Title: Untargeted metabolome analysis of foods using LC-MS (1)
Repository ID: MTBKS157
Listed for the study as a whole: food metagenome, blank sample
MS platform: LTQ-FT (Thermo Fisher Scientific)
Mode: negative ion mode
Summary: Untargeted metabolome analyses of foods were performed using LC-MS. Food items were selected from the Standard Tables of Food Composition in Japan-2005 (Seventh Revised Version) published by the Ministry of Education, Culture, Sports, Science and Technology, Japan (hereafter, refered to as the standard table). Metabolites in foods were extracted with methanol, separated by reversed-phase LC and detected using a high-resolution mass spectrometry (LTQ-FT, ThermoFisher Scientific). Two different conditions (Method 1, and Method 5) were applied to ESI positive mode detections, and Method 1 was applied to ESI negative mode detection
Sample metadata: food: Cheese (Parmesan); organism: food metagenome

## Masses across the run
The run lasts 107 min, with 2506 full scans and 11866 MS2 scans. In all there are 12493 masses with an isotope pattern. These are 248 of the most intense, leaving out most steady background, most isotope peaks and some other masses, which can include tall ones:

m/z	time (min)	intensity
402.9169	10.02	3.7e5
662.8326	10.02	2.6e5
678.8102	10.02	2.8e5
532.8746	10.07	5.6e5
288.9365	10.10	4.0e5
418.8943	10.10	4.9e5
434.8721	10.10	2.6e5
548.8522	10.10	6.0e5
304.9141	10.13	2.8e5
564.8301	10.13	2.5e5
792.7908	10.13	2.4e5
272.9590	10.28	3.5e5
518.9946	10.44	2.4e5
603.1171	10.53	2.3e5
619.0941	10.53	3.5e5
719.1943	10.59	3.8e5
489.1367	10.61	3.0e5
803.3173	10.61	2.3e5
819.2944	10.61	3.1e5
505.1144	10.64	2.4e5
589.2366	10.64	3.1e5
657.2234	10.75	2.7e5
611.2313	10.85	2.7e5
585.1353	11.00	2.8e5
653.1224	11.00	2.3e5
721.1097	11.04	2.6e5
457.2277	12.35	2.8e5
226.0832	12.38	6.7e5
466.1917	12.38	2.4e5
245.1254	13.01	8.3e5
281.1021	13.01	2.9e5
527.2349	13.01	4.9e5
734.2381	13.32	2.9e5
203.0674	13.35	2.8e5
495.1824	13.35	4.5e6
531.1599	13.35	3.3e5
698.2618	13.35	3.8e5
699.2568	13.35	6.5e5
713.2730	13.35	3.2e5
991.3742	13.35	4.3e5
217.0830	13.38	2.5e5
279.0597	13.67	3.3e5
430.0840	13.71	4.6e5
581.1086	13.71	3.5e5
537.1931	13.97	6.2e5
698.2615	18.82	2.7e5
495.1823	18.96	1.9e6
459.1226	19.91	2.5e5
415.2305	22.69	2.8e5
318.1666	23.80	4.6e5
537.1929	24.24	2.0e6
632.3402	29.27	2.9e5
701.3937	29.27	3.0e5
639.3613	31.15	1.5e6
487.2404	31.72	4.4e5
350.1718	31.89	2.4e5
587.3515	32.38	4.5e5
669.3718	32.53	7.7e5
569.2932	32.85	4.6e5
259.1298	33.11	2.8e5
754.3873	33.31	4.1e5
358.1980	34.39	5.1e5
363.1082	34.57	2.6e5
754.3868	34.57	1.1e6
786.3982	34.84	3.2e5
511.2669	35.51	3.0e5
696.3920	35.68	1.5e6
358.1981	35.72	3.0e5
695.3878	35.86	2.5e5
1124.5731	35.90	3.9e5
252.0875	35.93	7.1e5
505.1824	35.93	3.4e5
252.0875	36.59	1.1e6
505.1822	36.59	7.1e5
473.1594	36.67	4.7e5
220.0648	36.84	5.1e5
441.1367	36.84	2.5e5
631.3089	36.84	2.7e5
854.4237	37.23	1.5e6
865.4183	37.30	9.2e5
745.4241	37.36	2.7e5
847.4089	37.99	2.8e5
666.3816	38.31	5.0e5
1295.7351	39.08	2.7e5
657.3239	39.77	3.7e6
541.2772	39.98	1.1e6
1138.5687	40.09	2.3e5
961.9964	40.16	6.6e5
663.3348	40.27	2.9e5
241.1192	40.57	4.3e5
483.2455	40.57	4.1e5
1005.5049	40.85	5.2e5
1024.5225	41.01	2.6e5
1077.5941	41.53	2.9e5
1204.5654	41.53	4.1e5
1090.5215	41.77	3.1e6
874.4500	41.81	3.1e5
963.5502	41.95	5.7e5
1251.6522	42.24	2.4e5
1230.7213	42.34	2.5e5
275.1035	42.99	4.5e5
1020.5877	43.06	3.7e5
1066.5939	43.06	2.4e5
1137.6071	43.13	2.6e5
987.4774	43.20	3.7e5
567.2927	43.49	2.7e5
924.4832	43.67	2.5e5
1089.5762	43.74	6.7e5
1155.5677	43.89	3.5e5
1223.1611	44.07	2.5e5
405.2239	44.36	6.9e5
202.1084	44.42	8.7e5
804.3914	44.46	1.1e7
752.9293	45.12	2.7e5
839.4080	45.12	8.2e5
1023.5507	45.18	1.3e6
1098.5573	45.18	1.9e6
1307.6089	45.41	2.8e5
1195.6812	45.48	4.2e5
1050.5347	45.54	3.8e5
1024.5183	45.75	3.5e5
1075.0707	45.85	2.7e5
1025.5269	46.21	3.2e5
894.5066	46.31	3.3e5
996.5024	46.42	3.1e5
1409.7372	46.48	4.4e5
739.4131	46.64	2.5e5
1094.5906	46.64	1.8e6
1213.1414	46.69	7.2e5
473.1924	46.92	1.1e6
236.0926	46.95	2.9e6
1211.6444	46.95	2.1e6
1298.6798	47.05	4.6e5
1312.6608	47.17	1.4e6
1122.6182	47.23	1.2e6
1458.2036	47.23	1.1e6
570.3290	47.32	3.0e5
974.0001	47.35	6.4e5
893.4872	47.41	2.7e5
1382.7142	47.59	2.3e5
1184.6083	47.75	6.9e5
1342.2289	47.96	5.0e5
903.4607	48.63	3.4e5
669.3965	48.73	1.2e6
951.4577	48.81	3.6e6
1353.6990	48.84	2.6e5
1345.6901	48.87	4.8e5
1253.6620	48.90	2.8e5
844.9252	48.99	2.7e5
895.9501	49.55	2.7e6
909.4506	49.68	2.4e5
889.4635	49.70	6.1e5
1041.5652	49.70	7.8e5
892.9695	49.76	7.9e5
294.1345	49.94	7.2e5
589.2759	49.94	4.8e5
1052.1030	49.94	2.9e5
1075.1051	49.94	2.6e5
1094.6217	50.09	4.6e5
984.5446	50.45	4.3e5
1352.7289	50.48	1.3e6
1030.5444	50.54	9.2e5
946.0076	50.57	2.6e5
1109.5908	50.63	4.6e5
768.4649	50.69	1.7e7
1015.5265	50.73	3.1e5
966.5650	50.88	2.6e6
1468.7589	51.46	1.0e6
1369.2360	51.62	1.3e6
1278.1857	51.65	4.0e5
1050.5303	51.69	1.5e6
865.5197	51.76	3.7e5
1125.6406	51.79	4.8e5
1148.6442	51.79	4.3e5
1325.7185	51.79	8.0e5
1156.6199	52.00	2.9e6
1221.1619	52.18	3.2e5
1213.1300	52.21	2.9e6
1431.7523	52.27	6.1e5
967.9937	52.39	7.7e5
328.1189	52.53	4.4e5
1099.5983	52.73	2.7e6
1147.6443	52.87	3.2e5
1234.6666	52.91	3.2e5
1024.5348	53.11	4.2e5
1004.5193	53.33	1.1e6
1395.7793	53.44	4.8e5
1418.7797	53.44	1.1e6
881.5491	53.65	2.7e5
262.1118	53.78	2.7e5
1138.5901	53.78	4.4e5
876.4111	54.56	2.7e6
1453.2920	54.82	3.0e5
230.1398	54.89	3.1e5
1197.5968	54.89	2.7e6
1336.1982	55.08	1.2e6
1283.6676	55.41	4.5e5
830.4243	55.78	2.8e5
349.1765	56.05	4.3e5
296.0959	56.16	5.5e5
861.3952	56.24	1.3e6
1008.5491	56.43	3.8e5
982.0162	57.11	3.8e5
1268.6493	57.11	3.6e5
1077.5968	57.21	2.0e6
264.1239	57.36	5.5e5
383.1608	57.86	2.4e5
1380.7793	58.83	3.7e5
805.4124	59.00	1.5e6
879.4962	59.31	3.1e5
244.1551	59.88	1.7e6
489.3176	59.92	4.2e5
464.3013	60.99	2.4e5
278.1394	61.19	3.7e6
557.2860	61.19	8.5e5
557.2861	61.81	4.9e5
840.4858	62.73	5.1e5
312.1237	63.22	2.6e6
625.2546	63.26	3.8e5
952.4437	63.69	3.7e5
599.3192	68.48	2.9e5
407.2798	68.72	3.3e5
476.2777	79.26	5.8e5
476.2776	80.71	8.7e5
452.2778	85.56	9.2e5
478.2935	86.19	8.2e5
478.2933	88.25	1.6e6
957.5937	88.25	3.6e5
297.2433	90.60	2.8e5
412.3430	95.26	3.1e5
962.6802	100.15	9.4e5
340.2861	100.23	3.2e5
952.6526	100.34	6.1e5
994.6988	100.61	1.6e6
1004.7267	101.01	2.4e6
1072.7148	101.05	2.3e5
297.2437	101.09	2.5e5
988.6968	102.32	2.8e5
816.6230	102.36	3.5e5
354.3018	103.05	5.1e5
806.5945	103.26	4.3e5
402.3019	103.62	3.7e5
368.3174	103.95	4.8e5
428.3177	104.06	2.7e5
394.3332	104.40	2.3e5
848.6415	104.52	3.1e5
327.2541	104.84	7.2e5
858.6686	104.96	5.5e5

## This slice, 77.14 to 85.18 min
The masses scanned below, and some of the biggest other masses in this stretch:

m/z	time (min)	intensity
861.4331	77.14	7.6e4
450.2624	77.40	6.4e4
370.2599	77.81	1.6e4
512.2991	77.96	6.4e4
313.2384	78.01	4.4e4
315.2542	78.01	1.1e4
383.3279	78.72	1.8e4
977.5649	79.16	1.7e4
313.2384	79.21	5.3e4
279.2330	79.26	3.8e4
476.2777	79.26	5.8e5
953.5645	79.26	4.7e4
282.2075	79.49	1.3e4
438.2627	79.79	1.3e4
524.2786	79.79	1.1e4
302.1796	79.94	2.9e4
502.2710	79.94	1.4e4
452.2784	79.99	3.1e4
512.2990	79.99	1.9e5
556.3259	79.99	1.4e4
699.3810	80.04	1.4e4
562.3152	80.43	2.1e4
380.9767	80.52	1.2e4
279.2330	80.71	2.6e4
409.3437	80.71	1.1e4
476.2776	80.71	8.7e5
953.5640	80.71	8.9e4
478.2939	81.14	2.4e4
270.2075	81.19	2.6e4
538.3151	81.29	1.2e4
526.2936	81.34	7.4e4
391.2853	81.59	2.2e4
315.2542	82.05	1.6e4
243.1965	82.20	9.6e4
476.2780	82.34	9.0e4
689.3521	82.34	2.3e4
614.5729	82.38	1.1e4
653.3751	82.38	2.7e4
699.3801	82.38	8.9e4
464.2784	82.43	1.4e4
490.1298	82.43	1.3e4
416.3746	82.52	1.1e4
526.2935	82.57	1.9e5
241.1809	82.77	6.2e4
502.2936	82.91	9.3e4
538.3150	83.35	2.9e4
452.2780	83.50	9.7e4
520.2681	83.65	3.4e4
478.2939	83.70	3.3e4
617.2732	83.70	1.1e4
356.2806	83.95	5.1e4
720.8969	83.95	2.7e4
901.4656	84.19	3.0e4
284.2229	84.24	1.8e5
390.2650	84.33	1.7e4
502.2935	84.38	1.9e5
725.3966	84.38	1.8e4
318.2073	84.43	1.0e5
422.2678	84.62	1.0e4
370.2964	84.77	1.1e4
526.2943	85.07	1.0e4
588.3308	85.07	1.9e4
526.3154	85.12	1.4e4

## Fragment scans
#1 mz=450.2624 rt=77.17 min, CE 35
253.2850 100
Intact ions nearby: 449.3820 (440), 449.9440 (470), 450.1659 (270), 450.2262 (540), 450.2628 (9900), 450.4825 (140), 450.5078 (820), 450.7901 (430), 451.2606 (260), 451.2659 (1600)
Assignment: Tentative composition C21H41NO7P-. A better scan would help confirm this.

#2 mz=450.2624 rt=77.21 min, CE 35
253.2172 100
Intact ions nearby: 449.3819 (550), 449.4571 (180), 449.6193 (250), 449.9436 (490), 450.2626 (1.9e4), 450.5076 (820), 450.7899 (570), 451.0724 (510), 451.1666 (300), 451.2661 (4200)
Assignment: Likely the lipid LPE 16:1 (C21H42NO7P, [M-H]-).
Peak assignments: 253.2172 = C16H29O2- (C5H12NO5P lost)

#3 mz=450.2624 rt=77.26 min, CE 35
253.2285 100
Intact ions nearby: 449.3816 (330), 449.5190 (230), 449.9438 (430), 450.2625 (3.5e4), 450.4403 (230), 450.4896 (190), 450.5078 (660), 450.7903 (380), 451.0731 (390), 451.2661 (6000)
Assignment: Tentative composition C21H41NO7P-. A better scan would help confirm this.

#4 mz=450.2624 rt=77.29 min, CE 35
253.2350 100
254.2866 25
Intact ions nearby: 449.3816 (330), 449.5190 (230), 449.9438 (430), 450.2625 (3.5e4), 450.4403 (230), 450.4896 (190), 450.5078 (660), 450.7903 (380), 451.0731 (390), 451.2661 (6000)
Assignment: Tentative composition C21H41NO7P-. A better scan would help confirm this.

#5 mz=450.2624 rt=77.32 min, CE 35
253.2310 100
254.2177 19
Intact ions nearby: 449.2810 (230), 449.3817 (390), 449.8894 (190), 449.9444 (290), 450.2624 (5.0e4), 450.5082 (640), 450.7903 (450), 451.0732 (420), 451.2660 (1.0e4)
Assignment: Tentative composition C21H41NO7P-. A better scan would help confirm this.

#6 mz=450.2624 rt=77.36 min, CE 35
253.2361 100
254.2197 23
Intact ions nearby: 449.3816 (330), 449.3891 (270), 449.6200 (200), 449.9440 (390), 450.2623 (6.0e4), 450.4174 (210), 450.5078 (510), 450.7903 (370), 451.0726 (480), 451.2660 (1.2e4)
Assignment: Tentative composition C21H41NO7P-. A better scan would help confirm this.

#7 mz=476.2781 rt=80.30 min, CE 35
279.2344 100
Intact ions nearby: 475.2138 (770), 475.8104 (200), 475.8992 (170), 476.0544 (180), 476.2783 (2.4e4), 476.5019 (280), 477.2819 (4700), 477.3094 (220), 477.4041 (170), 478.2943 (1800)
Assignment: A weak lead: LPE 18:2, C23H44NO7P, [M-H]-. A better scan would help confirm this.
Peak assignments: 279.2344 = C18H31O2- (C5H12NO5P lost)

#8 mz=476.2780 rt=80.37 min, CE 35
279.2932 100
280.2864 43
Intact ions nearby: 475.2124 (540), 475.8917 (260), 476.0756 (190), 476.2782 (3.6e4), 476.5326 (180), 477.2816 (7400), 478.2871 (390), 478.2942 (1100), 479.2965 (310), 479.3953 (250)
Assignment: A weak lead: LPE 18:2, C23H44NO7P, [M-H]-. A better scan would help confirm this.

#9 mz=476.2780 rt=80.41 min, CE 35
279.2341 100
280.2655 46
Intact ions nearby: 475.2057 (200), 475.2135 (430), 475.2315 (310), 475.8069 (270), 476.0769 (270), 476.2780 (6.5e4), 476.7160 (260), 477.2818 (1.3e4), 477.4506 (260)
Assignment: Likely the lipid LPE 18:2 (C23H44NO7P, [M-H]-).
Peak assignments: 280.2655 = C18H34NO- (C5H9O6P lost); 279.2341 = C18H31O2- (C5H12NO5P lost)

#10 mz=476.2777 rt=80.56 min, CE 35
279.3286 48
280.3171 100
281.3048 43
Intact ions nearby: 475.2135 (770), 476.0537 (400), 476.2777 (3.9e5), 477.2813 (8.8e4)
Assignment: Tentative composition C23H43NO7P-. A better scan would help confirm this. Some main peaks are unassigned, so the spectrum may be mixed.

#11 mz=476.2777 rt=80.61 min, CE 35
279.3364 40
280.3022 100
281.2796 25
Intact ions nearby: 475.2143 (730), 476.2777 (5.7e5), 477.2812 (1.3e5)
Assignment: A weak lead: LPE 18:2, C23H44NO7P, [M-H]-. A better scan would help confirm this.
Peak assignments: 280.3022 = C19H38N- (C4H5O7P lost)

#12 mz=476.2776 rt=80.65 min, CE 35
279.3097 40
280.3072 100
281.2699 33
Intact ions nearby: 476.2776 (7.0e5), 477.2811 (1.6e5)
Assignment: Tentative composition C23H43NO7P-. A better scan would help confirm this. Some main peaks are unassigned, so the spectrum may be mixed.

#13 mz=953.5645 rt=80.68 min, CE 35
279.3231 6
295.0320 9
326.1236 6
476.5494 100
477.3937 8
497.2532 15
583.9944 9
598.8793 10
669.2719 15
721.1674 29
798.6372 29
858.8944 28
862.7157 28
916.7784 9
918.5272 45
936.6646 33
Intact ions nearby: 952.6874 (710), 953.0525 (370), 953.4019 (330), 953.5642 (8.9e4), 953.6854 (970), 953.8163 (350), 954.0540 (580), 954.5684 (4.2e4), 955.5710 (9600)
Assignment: Tentative composition C46H87N2O14P2-. Another ion of the same compound would help confirm this. Some main peaks are unassigned, so the spectrum may be mixed.

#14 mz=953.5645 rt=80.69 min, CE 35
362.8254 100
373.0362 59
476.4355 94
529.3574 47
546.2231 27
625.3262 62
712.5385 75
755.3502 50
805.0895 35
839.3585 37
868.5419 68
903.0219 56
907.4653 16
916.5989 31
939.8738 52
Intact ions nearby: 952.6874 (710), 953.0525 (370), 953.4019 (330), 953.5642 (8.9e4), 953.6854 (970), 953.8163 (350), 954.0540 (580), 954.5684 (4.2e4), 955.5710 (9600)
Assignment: Tentative composition C46H87N2O14P2-. Another ion of the same compound would help confirm this.
Peak assignments: 755.3502 = C34H61O14P2- (C12H26N2 lost)

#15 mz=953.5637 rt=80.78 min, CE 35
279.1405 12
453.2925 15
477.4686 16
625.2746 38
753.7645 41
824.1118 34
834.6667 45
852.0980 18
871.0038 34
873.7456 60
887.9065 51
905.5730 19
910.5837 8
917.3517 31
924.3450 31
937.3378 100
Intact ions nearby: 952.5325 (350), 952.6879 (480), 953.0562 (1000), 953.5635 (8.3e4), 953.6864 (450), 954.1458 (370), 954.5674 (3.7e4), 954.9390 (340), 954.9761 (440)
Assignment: Tentative composition C46H87N2O14P2-. Another ion of the same compound would help confirm this. Some main peaks are unassigned, so the spectrum may be mixed.

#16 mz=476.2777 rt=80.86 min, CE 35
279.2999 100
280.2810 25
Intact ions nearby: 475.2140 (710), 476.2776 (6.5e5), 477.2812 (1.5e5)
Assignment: Tentative composition C23H43NO7P-. A better scan would help confirm this.

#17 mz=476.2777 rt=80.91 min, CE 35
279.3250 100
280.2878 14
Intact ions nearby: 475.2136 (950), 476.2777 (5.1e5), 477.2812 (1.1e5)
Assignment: Tentative composition C23H43NO7P-. A better scan would help confirm this.

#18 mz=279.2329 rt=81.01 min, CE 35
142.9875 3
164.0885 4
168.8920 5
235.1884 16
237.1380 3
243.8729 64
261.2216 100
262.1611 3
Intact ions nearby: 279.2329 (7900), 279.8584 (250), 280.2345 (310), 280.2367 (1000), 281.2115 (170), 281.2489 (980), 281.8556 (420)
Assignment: This mass peaks at the same time as that of scan 9, which has this ion among its fragments, so it may be a piece broken off in the ion source. Going by this scan only: Tentative composition C18H31O2-.
Peak assignments: 261.2216 = C18H29O- (H2O lost)

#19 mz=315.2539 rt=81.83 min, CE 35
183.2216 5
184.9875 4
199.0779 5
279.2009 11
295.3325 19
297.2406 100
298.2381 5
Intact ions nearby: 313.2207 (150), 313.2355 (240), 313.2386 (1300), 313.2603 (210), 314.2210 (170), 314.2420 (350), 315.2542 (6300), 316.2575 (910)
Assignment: Tentative composition C18H35O4-.
Peak assignments: 297.2406 = C18H33O3- (H2O lost)
Candidates for C18H36O4 [M-H]-, with the chance of each: 9,10-Dihydroxystearic acid, CCCCCCCCC(O)C(O)CCCCCCCC(=O)O, p=0.11; 9,18-dihydroxyoctadecanoic acid, O=C(O)CCCCCCCC(O)CCCCCCCCCO, p=0.04; something else, p=0.85

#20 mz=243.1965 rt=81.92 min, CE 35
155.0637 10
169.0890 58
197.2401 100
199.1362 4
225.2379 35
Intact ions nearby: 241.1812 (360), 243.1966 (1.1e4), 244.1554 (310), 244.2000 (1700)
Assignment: Tentative composition C14H27O3-. Some main peaks are unassigned, so the spectrum may be mixed.

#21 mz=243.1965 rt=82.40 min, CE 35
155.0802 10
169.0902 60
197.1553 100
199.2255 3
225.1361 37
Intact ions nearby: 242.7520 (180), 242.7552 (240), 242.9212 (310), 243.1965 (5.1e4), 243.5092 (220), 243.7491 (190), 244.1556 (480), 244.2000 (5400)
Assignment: Tentative composition C14H27O3-. Some main peaks are unassigned, so the spectrum may be mixed.

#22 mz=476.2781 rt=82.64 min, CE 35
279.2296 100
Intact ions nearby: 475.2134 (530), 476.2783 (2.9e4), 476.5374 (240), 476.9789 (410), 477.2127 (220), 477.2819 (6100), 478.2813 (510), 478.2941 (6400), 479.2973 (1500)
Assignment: Tentative composition C23H43NO7P-.

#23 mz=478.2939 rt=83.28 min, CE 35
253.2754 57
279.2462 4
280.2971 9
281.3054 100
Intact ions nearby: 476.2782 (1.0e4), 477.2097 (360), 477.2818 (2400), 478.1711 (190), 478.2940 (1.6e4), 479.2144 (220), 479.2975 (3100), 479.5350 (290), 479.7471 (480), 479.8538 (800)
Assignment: Tentative composition C23H45NO7P-.

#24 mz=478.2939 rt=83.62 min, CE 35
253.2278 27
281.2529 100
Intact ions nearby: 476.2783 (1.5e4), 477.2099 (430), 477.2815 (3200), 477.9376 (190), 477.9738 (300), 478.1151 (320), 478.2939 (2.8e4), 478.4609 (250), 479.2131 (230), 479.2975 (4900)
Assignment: Tentative composition C23H45NO7P-. A better scan would help confirm this.

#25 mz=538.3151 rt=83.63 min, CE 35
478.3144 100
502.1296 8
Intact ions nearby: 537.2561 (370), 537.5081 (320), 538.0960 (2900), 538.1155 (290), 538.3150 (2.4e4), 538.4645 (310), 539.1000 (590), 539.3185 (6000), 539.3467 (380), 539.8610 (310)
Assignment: Tentative composition C25H49NO9P-. Another ion of the same compound would help confirm this.

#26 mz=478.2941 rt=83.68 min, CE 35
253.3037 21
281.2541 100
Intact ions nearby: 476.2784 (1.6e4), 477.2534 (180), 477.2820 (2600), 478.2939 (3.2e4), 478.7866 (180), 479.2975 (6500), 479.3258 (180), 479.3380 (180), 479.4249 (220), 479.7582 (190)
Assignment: Tentative composition C23H45NO7P-.

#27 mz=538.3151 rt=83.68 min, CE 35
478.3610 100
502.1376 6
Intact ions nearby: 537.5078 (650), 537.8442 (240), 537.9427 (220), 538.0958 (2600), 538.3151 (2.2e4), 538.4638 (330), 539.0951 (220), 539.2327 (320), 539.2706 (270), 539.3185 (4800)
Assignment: Tentative composition C25H49NO9P-. Another ion of the same compound would help confirm this. Some main peaks are unassigned, so the spectrum may be mixed.

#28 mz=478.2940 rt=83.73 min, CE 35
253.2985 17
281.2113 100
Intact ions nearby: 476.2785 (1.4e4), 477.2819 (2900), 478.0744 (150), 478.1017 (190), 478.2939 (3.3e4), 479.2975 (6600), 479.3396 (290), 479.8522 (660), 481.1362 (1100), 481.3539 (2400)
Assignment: A weak lead: LPE 18:1, C23H46NO7P, [M-H]-. A better scan would help confirm this.
Peak assignments: 281.2113 = C17H29O3- (C6H16NO4P lost)

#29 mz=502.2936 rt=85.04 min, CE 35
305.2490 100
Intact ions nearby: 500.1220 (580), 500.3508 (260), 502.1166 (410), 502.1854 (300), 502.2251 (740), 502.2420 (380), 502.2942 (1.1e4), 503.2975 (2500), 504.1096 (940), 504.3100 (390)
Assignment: C25H45NO7P-; most likely C25H46NO7P as [M-H]-. No structure assigned.
Peak assignments: 305.2490 = C20H33O2- (C5H12NO5P lost)

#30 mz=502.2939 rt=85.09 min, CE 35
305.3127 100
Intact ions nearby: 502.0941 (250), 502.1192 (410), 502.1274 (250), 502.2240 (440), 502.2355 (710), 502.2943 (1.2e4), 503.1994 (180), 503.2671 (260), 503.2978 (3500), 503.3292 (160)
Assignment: Tentative composition C25H45NO7P-. A better scan would help confirm this.

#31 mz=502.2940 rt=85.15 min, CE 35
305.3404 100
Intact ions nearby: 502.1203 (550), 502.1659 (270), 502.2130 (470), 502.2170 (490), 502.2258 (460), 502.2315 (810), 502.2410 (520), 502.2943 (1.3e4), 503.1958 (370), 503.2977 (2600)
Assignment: Tentative composition C25H45NO7P-. A better scan would help confirm this.

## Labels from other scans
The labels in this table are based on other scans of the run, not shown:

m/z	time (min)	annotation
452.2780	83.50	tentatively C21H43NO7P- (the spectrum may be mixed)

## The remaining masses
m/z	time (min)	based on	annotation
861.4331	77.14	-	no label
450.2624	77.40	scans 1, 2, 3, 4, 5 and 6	likely LPE 16:1, C21H42NO7P [M-H]-
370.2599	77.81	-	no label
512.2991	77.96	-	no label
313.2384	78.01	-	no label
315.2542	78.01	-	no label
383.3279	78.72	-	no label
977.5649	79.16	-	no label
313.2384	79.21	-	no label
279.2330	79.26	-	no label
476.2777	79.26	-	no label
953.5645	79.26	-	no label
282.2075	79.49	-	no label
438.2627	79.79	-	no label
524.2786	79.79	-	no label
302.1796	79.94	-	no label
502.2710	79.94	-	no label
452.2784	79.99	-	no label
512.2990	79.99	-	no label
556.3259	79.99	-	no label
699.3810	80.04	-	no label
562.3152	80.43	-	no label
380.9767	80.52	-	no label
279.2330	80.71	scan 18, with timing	C18H31O2-, probably an in-source fragment of the molecule that gives 476.2776 (likely LPE 18:2)
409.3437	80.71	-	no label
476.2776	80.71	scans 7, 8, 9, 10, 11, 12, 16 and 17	likely LPE 18:2, C23H44NO7P [M-H]-
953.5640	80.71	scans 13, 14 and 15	tentatively C46H87N2O14P2- (the spectrum may be mixed)
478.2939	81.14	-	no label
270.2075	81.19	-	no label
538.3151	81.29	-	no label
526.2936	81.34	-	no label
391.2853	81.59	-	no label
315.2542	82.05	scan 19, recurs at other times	tentatively C18H35O4- (perhaps background, or a peak's tail)
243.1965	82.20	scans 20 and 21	tentatively C14H27O3- (the spectrum may be mixed)
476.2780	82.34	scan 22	tentatively C23H43NO7P-
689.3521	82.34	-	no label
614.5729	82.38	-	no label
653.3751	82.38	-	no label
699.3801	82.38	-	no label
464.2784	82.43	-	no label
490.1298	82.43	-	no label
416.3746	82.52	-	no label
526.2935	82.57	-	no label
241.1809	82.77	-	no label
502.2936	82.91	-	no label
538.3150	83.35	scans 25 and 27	tentatively C25H49NO9P-
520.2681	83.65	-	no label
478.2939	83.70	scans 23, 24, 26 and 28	tentatively LPE 18:1, C23H46NO7P [M-H]-
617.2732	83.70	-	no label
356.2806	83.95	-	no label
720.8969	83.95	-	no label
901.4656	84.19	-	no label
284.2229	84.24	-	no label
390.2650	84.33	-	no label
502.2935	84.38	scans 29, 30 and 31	probably C25H46NO7P [M-H]-
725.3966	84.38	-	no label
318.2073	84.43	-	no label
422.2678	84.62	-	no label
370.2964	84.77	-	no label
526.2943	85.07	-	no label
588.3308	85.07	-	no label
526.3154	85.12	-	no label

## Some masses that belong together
- At 80.71 min, 2 masses probably come from one molecule, likely LPE 18:2 (C23H44NO7P): 476.2776 [M-H]- and 279.2330 fragment.